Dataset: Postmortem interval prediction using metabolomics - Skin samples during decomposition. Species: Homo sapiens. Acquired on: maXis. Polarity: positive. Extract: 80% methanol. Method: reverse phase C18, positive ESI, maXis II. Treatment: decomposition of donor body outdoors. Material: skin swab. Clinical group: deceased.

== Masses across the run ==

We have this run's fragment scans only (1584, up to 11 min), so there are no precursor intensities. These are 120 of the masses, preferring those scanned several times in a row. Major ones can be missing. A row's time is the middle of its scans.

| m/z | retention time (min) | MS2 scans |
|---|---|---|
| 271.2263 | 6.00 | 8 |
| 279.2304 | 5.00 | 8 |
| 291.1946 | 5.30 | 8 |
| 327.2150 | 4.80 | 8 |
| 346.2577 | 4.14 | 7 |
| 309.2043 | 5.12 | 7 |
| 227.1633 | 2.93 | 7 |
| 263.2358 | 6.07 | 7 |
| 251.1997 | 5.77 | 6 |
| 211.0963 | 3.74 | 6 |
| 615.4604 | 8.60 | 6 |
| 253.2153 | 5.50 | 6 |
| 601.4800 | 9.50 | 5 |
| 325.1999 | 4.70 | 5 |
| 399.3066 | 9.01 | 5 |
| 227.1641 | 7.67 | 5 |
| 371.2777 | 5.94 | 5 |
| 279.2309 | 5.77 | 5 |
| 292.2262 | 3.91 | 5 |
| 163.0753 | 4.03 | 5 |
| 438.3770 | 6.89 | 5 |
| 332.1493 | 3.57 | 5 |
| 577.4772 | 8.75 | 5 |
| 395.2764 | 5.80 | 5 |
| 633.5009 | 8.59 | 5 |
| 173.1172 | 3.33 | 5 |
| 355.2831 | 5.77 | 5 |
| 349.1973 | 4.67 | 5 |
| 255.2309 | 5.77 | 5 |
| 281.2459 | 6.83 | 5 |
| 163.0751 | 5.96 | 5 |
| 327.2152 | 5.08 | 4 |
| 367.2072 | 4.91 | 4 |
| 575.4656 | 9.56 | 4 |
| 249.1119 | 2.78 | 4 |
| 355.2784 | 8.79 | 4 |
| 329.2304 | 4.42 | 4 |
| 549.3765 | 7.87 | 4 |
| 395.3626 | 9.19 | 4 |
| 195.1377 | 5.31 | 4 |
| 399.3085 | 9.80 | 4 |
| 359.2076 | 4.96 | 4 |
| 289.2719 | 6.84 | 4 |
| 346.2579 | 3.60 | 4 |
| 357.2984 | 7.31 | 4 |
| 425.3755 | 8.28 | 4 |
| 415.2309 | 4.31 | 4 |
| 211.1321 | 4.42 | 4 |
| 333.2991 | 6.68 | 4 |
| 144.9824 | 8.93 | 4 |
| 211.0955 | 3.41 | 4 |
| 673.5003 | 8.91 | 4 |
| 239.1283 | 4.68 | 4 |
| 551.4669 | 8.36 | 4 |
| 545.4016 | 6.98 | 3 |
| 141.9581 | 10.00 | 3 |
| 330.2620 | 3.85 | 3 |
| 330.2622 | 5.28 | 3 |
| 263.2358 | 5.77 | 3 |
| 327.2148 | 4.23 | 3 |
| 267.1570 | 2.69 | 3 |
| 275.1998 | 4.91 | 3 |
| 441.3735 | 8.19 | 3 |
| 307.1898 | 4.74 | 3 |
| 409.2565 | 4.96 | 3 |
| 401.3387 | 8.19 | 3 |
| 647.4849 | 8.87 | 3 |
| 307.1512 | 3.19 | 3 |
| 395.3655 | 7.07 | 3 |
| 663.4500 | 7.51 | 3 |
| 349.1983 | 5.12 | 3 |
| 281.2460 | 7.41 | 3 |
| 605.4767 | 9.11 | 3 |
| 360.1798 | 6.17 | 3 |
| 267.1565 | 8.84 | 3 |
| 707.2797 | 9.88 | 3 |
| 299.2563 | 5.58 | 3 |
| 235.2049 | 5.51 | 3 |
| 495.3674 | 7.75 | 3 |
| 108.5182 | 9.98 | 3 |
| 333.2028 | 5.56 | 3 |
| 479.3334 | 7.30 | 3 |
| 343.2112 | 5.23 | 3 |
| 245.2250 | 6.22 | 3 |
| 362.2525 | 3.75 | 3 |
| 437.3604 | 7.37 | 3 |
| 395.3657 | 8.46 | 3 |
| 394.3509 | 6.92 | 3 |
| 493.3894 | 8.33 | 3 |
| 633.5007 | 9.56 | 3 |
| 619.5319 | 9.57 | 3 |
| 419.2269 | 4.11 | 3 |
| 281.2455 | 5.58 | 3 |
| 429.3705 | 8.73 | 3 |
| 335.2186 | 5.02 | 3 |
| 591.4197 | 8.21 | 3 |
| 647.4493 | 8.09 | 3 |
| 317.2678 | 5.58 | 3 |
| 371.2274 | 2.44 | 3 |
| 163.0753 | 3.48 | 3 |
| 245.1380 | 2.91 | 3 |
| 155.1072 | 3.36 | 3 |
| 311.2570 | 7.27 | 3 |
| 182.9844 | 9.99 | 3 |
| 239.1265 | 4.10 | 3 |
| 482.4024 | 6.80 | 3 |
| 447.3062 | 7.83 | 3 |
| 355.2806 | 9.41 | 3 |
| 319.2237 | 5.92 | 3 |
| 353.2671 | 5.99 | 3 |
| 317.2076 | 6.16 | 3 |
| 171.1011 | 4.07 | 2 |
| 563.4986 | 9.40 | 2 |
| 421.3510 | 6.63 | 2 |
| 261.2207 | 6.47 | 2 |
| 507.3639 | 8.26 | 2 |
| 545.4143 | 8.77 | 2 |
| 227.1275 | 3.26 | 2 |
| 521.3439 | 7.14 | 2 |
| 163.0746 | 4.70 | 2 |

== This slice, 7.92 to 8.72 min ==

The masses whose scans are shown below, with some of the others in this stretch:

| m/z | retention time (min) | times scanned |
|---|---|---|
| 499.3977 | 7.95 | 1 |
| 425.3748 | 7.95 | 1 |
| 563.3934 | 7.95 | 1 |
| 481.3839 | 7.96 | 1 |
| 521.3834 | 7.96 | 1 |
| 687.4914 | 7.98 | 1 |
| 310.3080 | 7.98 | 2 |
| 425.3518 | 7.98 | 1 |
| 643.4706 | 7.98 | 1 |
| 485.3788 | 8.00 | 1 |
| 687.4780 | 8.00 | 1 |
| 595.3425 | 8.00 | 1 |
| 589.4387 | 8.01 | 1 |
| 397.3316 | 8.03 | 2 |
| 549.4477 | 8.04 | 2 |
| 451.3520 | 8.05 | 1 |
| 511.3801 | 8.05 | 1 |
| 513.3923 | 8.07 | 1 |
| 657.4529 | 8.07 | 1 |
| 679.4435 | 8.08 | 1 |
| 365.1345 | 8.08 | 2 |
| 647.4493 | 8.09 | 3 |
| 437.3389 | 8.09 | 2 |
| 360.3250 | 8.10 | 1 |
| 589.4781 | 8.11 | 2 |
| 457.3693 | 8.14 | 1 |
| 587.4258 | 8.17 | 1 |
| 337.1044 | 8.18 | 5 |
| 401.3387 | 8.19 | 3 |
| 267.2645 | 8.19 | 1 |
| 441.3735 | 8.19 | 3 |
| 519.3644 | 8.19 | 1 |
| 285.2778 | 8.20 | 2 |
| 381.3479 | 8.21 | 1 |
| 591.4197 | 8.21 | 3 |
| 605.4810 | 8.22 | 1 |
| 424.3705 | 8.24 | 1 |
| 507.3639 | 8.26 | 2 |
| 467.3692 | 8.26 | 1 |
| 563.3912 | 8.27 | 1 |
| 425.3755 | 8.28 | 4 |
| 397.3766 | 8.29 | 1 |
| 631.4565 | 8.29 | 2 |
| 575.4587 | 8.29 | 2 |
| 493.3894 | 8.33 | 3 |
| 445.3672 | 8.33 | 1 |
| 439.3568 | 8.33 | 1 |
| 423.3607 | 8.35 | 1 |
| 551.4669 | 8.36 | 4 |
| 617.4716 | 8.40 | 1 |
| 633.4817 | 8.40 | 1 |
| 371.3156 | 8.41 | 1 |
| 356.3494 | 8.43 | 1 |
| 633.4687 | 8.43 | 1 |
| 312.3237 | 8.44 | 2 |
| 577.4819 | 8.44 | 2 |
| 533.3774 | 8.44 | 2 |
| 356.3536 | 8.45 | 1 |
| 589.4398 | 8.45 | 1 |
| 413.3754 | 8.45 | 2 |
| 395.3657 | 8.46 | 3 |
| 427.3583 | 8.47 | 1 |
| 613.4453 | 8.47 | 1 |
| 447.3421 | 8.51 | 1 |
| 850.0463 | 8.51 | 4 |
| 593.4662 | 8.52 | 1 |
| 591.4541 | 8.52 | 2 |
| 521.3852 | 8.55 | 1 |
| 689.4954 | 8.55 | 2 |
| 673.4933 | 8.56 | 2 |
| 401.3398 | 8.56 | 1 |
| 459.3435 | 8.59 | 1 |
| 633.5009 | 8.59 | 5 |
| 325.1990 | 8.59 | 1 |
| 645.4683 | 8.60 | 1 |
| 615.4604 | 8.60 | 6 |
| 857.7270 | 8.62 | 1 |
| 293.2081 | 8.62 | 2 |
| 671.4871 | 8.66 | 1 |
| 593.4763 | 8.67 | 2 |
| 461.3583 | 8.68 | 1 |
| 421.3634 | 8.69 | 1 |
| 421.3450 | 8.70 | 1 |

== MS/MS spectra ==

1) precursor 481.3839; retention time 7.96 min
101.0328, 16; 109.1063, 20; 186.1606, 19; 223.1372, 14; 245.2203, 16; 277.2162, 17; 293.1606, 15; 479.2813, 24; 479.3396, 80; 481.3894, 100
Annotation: Best ion formula, uncertain: C29H53O5+. This ion alone may not settle the call. Much of the strong signal is not assigned to this ion.

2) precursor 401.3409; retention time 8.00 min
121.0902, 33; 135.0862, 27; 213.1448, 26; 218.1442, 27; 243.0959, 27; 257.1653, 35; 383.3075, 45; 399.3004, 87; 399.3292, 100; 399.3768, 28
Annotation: Unknown.

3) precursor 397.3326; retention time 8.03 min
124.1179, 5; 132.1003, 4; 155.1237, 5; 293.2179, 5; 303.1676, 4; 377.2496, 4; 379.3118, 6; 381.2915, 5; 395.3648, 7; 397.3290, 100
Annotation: Best ion formula, uncertain: C24H45O4+. A better scan would help confirm this.

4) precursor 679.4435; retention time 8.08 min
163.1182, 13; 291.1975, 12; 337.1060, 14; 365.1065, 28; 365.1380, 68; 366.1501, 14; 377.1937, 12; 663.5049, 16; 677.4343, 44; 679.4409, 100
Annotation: Best ion formula, uncertain: C36H64NaO10+. This ion alone may not settle the call.

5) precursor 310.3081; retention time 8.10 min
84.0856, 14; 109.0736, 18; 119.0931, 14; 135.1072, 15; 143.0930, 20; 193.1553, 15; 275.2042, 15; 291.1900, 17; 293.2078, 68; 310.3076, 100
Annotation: Best ion formula, uncertain: C20H40NO+. A better scan would help confirm this. Much of the strong signal is not assigned to this ion.

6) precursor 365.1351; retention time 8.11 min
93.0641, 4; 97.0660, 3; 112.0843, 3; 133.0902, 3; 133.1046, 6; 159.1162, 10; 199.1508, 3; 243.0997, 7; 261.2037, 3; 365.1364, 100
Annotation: Best ion formula, uncertain: C20H22NaO5+. This ion alone may not settle the call.

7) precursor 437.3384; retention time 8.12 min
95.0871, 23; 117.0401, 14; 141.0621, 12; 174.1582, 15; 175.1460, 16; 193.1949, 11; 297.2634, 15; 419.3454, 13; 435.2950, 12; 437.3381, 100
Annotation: Fragments with one fitting formula: 174.1582 C8H20N3O+, 95.0871 C7H11+.

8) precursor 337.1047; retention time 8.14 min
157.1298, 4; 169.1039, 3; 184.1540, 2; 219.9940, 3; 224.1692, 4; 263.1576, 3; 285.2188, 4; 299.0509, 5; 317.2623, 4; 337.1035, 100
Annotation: Ion formula C18H18NaO5+; adduct and structure open. This ion alone may not settle the call.

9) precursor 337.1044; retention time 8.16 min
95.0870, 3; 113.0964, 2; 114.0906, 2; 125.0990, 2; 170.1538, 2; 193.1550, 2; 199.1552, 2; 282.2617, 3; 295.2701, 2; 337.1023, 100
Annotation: Best ion formula, uncertain: C18H18NaO5+. This ion alone may not settle the call.

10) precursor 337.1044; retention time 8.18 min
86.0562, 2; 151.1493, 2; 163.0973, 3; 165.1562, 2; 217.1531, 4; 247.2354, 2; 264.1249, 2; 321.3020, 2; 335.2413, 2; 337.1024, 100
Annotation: Ion formula C18H18NaO5+; adduct and structure open. This ion alone may not settle the call.

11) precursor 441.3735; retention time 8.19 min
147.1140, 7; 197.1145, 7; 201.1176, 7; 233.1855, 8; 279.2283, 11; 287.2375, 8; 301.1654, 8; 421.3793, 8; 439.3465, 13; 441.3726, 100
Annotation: Best ion formula, uncertain: C30H49O2+. A better scan would help confirm this.

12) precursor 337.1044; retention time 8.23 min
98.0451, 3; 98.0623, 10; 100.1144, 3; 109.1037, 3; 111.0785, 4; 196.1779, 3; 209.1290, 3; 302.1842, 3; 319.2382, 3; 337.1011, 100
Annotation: Ion formula C18H18NaO5+; adduct and structure open. This ion alone may not settle the call.

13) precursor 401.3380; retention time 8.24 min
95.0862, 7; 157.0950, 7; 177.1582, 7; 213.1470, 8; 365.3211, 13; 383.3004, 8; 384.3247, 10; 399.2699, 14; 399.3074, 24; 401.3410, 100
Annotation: Best ion formula, uncertain: C27H45O2+. A better scan would help confirm this.

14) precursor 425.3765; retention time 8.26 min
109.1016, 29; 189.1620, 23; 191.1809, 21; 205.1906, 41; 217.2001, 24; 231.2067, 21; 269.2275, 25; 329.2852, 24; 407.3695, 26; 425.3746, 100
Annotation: Ion formula C30H49O+; adduct and structure open.

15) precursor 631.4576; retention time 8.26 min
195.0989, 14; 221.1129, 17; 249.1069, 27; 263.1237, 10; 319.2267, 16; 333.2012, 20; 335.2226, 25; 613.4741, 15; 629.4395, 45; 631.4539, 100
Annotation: Not annotated.

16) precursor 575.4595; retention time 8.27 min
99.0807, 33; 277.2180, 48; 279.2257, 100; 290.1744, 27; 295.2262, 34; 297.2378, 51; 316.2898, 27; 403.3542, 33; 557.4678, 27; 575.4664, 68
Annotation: Best ion formula, uncertain: C36H63O5+. A better scan would help confirm this. Much of the strong signal is not assigned to this ion.

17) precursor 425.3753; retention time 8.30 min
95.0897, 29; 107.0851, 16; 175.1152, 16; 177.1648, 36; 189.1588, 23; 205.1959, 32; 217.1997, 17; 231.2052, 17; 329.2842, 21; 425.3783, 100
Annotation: Best ion formula, uncertain: C30H49O+. Much of the strong signal is not assigned to this ion.

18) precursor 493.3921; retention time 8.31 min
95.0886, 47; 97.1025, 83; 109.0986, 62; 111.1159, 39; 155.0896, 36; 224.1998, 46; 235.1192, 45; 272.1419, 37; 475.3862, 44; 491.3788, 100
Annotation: Losses from the precursor: H2O to 475.3862. Fragments with one fitting formula: 111.1159 C8H15+, 97.1025 C7H13+.

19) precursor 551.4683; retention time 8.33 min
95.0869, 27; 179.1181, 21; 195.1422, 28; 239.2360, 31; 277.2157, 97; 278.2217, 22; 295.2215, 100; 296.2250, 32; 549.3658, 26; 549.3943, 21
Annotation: Ion formula C34H63O5+; adduct and structure open. A better scan would help confirm this.

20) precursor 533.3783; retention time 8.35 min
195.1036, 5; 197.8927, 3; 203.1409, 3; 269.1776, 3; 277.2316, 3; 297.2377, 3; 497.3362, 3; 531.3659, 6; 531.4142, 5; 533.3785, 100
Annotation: Best ion formula, uncertain: C30H54NaO6+. This ion alone may not settle the call.

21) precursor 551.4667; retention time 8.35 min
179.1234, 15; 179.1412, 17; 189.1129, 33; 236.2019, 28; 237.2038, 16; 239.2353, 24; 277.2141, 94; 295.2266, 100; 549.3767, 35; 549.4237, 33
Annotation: Best ion formula, uncertain: C34H63O5+.
Peak formulas, by exact mass:
295.2266 C18H31O3+
277.2141 C18H29O2+
239.2353 C16H31O+
189.1129 C9H17O4+
179.1412 C12H19O+

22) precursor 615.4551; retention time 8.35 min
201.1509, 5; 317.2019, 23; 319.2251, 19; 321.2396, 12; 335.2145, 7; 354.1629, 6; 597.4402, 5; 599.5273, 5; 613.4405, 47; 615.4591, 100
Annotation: Tentative formulas, best first: C33H63N2O8+ 0.10.

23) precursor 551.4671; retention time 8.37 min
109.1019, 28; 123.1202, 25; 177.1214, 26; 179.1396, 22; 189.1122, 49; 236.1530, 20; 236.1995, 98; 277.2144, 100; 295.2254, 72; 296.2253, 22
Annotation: Best ion formula, uncertain: C34H63O5+.

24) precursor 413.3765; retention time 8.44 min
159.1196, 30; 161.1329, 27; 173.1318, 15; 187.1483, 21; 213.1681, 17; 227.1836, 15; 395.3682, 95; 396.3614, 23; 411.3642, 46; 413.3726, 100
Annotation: Losses from the precursor: H2O to 395.3682. Fragments with one fitting formula: 161.1329 C12H17+.

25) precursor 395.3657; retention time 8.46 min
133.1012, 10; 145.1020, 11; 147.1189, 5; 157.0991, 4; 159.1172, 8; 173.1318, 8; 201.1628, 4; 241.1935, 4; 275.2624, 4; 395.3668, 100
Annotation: Best ion formula, uncertain: C29H47+.
Peak formulas, by exact mass:
395.3668 precursor
241.1935 C18H25+ (loss of C11H22)
201.1628 C15H21+ (loss of C14H26)
173.1318 C13H17+
159.1172 C12H15+
145.1020 C11H13+
133.1012 C10H13+
Structure candidates, most likely first:
Ikshusterol, CCC(CCC(C)C1CCC2C3C(O)C=C4CC(O)CCC4(C)C3CCC12C)C(C)C as [M+H-2H2O]+ (0.19)
Stigmast-4-ene-3,6-diol, CCC(CCC(C)C1CCC2C3CC(O)C4=CC(O)CCC4(C)C3CCC12C)C(C)C as [M+H-2H2O]+ (0.04)
CCC(CCC(C)C1CCC2C3C=CC4=CC=CCC4(C)C3CCC12C)C(C)C as [M+H]+ (0.04)
something else (0.73)

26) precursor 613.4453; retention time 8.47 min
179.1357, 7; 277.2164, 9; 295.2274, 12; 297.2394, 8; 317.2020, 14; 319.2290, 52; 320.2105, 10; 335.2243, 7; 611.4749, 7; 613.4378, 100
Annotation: Unknown.

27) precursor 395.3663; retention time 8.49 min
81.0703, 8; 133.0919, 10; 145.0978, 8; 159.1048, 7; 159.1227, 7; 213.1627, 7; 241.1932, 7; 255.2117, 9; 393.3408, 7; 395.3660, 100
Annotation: Best ion formula, uncertain: C29H47+. A better scan would help confirm this.

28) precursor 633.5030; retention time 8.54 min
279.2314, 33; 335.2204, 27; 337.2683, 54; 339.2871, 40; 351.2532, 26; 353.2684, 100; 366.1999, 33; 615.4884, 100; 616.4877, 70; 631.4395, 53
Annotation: [M+H]+ of C34H68N2O8; probably rhizochalin, CC(N)C(O)CCCCCCCC(=O)CCCCCCCCCCCCCCC(OC1OC(CO)C(O)C(O)C1O)C(C)N or a near isomer.
Peak formulas, by exact mass:
615.4884 C34H67N2O7+ (loss of H2O)
353.2684 C16H37N2O6+
339.2871 C21H39O3+
337.2683 C16H37N2O5+
279.2314 C18H31O2+

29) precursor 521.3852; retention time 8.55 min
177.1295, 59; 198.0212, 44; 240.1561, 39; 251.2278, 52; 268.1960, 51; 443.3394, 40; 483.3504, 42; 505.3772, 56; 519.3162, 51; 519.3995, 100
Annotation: Losses from the precursor: C6H6 to 443.3394.

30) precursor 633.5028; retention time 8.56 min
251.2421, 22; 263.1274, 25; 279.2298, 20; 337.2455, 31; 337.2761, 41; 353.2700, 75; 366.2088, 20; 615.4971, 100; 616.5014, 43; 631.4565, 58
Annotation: Best ion formula, uncertain: C39H69O6+. A better scan would help confirm this.
Peak formulas, by exact mass:
615.4971 C39H67O5+ (loss of H2O)
353.2700 C21H37O4+
337.2761 C21H37O3+
279.2298 C18H31O2+
263.1274 C15H19O4+

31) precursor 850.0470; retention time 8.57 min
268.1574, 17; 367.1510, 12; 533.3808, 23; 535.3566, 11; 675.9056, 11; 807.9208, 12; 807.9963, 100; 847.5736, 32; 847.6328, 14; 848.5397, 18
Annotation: Losses from the precursor: C3H6 to 807.9963.

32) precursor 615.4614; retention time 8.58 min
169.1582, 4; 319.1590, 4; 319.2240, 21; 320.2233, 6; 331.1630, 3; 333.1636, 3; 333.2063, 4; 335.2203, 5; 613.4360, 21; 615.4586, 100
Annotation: Best ion formula, uncertain: C36H64NaO6+. This ion alone may not settle the call.

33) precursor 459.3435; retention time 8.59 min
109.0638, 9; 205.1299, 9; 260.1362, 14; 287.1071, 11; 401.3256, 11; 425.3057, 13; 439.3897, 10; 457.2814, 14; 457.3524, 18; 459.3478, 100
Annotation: Best ion formula, uncertain: C27H48NaO4+. This ion alone may not settle the call.

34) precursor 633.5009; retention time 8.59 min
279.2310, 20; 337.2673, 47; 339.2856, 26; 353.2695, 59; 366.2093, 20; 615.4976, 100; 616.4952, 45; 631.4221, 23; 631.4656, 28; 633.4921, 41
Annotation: Best ion formula, uncertain: C39H69O6+. A better scan would help confirm this. Much of the strong signal is not assigned to this ion.

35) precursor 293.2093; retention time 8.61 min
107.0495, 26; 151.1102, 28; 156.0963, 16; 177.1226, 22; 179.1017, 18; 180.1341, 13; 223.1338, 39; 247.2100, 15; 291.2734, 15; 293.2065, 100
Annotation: Not annotated.

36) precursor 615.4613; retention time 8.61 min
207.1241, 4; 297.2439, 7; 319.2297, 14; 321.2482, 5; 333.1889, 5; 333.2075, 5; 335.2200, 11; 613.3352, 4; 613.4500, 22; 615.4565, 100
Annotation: Best ion formula, uncertain: C36H64NaO6+. This ion alone may not settle the call.

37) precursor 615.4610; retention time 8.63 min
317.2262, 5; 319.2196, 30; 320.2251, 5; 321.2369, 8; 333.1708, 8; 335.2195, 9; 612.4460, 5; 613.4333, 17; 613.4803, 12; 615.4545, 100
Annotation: Best ion formula, uncertain: C36H64NaO6+. This ion alone may not settle the call.

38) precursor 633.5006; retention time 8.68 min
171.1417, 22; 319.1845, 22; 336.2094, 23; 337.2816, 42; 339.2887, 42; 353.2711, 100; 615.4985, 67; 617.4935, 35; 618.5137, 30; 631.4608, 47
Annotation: Best ion formula, uncertain: C39H69O6+. A better scan would help confirm this.

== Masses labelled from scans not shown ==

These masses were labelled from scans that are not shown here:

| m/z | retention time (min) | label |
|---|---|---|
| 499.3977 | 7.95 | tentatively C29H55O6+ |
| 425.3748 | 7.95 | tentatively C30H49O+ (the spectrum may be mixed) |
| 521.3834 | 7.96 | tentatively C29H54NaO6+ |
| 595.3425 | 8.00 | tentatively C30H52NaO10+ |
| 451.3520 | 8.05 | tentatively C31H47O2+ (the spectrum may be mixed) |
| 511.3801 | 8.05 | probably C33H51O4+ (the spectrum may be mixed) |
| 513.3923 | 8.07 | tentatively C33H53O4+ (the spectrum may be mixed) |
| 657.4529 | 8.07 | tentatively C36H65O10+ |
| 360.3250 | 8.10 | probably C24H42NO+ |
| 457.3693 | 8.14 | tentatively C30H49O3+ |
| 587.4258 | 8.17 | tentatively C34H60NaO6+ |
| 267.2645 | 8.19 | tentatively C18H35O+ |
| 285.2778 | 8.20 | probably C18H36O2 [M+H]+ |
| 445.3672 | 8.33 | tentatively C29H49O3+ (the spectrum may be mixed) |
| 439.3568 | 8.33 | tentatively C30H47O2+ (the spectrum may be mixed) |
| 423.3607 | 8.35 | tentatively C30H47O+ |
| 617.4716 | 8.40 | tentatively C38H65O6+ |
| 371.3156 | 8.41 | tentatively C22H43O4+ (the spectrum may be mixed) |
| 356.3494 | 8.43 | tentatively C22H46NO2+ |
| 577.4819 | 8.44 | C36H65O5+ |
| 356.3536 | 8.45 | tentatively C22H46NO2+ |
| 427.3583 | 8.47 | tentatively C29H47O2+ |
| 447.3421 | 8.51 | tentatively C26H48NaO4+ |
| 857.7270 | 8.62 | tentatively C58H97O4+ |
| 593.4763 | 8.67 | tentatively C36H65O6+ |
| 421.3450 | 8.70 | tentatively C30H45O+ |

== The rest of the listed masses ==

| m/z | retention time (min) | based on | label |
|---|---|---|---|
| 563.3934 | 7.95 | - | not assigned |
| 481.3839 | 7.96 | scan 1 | tentatively C29H53O5+ (the spectrum may be mixed) |
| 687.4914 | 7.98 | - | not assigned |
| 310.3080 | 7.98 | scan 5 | tentatively C20H40NO+ (the spectrum may be mixed) |
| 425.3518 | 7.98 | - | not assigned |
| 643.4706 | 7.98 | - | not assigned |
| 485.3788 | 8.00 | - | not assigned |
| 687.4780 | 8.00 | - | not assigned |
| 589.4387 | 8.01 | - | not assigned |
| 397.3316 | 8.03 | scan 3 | tentatively C24H45O4+ |
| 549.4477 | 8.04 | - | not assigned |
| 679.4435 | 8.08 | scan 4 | tentatively C36H64NaO10+ |
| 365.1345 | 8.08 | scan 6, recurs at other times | tentatively C20H22NaO5+ (perhaps background, or a peak's tail) |
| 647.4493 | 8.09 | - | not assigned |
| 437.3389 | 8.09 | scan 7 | not assigned |
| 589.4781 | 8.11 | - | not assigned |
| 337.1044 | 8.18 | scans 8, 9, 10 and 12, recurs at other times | probably C18H18NaO5+ (perhaps background, or a peak's tail) |
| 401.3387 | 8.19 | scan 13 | tentatively C27H45O2+ |
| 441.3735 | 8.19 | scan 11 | tentatively C30H49O2+ |
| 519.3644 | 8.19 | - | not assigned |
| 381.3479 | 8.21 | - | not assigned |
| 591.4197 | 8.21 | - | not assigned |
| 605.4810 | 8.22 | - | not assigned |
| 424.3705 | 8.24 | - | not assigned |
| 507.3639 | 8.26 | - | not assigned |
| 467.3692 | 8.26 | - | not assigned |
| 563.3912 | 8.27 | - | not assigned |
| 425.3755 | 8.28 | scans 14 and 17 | probably C30H49O+ |
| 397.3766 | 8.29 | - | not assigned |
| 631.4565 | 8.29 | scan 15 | not assigned |
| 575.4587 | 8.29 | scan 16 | tentatively C36H63O5+ (the spectrum may be mixed) |
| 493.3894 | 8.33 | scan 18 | not assigned |
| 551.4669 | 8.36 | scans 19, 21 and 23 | probably C34H63O5+ |
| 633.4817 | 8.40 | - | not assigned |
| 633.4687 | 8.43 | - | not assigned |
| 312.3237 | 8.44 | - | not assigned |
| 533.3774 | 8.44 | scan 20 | tentatively C30H54NaO6+ |
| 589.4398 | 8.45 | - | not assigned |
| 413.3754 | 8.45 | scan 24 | not assigned |
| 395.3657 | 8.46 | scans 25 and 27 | tentatively C29H47+ |
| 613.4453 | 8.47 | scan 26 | not assigned |
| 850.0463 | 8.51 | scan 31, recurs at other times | not assigned (perhaps background, or a peak's tail) |
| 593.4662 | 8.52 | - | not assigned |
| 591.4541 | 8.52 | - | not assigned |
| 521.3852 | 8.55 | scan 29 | not assigned |
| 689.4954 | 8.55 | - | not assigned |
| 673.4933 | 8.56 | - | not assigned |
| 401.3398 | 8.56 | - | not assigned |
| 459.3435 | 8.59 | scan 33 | tentatively C27H48NaO4+ |
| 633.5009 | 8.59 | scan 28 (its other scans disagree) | likely rhizochalin or an isomer, C34H68N2O8 [M+H]+ |
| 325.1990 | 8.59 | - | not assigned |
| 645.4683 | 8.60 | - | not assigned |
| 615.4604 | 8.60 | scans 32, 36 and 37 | tentatively C36H64NaO6+ |
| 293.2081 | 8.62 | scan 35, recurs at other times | not assigned (perhaps background, or a peak's tail) |
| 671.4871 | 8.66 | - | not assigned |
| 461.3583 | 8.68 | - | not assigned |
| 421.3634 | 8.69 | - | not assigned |